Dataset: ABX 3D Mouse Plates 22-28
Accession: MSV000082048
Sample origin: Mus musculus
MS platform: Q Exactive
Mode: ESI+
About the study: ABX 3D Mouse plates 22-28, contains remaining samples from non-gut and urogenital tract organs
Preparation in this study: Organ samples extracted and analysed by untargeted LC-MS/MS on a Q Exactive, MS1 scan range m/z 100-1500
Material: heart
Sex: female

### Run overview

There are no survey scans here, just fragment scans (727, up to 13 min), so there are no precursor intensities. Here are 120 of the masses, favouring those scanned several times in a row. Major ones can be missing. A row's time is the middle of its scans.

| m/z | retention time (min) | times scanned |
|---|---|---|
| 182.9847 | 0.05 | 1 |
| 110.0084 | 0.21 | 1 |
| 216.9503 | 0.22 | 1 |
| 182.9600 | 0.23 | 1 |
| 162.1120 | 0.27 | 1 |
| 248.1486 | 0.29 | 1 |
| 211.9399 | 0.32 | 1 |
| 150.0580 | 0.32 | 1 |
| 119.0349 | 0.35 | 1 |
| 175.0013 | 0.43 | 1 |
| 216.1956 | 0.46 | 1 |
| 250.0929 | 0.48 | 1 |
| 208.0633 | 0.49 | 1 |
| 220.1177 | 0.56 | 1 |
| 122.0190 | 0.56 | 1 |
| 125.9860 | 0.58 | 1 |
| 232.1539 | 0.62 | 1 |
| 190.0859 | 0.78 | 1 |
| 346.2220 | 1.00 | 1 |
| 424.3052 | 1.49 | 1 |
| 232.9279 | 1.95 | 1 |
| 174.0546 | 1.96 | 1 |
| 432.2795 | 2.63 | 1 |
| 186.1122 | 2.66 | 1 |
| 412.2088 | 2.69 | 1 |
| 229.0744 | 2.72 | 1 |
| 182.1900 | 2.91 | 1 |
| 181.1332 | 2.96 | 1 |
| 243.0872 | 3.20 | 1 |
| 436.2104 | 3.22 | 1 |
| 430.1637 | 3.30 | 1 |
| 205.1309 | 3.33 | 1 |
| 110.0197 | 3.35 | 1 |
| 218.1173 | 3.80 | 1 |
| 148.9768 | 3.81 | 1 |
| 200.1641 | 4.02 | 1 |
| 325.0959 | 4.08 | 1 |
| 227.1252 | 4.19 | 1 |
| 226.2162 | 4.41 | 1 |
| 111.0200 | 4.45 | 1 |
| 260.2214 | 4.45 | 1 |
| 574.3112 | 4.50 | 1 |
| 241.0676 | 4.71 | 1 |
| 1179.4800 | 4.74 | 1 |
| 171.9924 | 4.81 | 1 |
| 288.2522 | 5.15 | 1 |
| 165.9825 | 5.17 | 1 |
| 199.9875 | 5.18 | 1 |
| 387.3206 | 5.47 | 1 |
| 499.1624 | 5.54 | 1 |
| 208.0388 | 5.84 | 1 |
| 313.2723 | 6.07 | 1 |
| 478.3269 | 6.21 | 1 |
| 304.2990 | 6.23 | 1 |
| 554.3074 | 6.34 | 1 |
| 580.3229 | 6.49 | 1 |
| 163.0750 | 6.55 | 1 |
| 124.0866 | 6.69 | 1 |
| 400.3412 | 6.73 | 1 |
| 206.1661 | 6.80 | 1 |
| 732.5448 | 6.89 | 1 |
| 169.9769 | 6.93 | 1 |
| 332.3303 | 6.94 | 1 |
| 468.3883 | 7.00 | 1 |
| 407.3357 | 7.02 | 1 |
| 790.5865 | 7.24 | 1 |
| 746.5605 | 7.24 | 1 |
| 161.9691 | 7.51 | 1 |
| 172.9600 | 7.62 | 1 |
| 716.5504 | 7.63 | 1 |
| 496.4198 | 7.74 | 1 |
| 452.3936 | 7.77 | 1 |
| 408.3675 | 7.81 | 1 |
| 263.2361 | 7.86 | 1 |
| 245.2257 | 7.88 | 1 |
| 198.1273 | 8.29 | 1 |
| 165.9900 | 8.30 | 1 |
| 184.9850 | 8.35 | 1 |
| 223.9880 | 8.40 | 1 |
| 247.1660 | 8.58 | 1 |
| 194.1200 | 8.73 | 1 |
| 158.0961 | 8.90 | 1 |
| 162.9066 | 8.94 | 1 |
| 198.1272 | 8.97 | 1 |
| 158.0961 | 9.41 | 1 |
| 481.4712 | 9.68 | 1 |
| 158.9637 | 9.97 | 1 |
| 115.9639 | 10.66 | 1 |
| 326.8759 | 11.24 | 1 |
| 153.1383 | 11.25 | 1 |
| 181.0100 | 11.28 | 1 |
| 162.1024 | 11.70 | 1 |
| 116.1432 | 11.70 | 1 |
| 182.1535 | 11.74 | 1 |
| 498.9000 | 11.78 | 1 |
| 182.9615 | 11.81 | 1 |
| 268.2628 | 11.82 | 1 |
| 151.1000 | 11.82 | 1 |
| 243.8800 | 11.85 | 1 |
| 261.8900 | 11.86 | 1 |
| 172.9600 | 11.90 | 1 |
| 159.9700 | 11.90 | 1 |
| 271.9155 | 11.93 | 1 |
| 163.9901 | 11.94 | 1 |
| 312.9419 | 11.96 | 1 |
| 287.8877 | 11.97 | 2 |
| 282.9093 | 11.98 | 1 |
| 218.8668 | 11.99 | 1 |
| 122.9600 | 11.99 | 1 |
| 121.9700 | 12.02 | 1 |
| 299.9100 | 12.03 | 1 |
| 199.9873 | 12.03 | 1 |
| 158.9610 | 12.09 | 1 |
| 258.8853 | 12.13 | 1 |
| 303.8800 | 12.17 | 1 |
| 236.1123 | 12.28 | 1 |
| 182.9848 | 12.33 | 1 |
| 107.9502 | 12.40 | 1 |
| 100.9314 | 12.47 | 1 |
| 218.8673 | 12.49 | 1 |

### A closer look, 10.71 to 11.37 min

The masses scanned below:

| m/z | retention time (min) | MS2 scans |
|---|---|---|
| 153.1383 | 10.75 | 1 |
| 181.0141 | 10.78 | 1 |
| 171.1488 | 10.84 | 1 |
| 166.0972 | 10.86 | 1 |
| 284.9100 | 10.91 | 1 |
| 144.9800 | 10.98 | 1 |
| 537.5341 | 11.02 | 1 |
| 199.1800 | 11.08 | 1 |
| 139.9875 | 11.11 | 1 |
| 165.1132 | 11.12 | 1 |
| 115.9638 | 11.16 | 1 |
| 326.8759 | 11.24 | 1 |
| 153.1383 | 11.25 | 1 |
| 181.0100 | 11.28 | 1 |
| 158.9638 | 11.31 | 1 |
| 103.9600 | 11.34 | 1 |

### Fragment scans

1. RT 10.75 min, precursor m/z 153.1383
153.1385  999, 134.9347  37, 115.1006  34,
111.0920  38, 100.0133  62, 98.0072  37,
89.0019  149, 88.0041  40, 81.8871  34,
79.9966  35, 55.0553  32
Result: Best ion formula, uncertain: C9H17N2+. This scan alone may not settle the call.

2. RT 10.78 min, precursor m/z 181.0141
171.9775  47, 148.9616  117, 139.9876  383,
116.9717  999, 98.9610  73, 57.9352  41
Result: Likely inorganic or metal-containing ion.

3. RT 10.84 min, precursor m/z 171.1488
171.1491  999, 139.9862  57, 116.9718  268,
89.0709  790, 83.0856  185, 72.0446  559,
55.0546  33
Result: Tentatively 3-Cyclohexyl-1,1-dimethylurea, CN(C)C(=O)NC1CCCCC1 (C9H18N2O, [M+H]+).
Peak assignments:
- m/z 171.1491 C9H19N2O+ precursor
- m/z 89.0709 C3H9N2O+ (C6H10 lost)
- m/z 83.0856 C6H11+ (C3H8N2O lost)
- m/z 72.0446 C3H6NO+ (C6H13N lost)
- m/z 55.0546 C4H7+ (C5H12N2O lost)
Possible structures for C9H18N2O [M+H]+ (probability):
- 3-Cyclohexyl-1,1-dimethylurea, CN(C)C(=O)NC1CCCCC1 0.58
- something else 0.42

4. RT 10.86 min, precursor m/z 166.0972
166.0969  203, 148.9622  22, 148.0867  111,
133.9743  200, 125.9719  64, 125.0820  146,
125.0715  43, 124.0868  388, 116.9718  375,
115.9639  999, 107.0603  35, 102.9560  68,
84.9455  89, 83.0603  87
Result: The ion is C8H12N3O+. This scan alone may not settle the call. Much of the strong signal is not assigned to this ion.

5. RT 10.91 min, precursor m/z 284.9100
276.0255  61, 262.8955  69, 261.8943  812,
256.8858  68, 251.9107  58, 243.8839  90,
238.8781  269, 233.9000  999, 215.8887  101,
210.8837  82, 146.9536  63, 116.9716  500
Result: Likely inorganic or metal-containing ion.

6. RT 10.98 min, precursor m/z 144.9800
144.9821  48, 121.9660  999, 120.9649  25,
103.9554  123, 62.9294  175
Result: Likely inorganic or metal-containing ion. This scan alone may not settle the call.

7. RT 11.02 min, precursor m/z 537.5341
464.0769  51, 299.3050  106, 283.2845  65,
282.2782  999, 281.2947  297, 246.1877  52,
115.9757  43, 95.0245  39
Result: [M+H]+ of C34H68N2O2; a weak lead is N-[2-(hexadecanoylamino)ethyl]hexadecanamide, CCCCCCCCCCCCCCCC(=O)NCCNC(=O)CCCCCCCCCCCCCCC or something close to it. Likely class: Fatty Acyls.
Peak assignments:
- m/z 299.3050 C18H39N2O+
- m/z 282.2782 C18H36NO+
- m/z 281.2947 C18H37N2+

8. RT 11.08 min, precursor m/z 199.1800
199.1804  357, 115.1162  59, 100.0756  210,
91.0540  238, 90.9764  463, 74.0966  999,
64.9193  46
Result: Best ion formula, uncertain: C11H23N2O+.
Peak assignments:
- m/z 199.1804 C11H23N2O+ precursor
- m/z 100.0756 C5H10NO+ (C6H13N lost)
- m/z 91.0540 C7H7+
- m/z 74.0966 C4H12N+ (C7H11NO lost)
Possible structures for C11H22N2O [M+H]+ (probability):
- 3-cyclohexyl-1,1-diethylurea, CCN(CC)C(=O)NC1CCCCC1 0.49
- something else 0.51

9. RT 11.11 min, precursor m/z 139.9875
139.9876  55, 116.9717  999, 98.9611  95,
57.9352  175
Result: Likely inorganic or metal-containing ion.

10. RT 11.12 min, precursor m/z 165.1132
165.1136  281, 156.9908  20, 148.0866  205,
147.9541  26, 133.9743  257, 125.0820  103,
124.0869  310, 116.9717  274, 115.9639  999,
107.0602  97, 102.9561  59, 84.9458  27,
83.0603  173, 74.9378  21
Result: Best ion formula, uncertain: C8H13N4+. This scan alone may not settle the call. Much of the strong signal is not assigned to this ion.

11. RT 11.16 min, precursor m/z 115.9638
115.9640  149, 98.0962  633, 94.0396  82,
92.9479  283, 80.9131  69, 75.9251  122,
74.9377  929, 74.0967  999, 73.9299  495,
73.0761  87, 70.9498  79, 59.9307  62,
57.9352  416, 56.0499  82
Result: Likely inorganic or metal-containing ion.

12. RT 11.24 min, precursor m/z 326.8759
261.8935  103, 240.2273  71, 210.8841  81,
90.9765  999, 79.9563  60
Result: Likely inorganic or metal-containing ion.

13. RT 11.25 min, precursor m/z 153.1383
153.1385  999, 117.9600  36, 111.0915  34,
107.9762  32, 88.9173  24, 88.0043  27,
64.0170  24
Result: The ion is C9H17N2+. This scan alone may not settle the call.

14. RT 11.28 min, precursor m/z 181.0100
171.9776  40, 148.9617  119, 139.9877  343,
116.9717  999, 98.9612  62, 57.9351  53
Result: Likely inorganic or metal-containing ion.

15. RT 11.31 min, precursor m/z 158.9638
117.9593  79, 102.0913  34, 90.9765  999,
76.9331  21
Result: Likely salt cluster ion.

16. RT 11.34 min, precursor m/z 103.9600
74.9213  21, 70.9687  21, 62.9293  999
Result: Likely inorganic or metal-containing ion.

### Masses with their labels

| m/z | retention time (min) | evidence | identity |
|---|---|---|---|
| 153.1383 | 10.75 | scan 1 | tentatively C9H17N2+ |
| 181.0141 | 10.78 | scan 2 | probably an inorganic or metal-containing ion |
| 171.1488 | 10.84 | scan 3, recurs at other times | tentatively 3-Cyclohexyl-1,1-dimethylurea, C9H18N2O [M+H]+ (perhaps background, or a peak's tail) |
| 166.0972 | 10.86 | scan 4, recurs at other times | probably C8H12N3O+ (the spectrum may be mixed) (perhaps background, or a peak's tail) |
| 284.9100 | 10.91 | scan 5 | probably an inorganic or metal-containing ion |
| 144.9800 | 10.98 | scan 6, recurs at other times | probably an inorganic or metal-containing ion (perhaps background, or a peak's tail) |
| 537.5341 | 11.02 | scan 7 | tentatively N-[2-(hexadecanoylamino)ethyl]hexadecanamide or an isomer, C34H68N2O2 [M+H]+, usually a lab contaminant |
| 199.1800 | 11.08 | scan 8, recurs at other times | tentatively C11H23N2O+ (perhaps background, or a peak's tail) |
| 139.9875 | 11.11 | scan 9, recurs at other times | probably an inorganic or metal-containing ion (perhaps background, or a peak's tail) |
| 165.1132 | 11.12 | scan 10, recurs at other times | tentatively C8H13N4+ (the spectrum may be mixed) (perhaps background, or a peak's tail) |
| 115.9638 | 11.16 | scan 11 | probably an inorganic or metal-containing ion |
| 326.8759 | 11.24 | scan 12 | probably an inorganic or metal-containing ion |
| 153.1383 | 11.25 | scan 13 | probably C9H17N2+ |
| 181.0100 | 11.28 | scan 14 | probably an inorganic or metal-containing ion |
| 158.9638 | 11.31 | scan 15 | probably a salt cluster ion |
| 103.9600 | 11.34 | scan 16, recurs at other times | probably an inorganic or metal-containing ion (perhaps background, or a peak's tail) |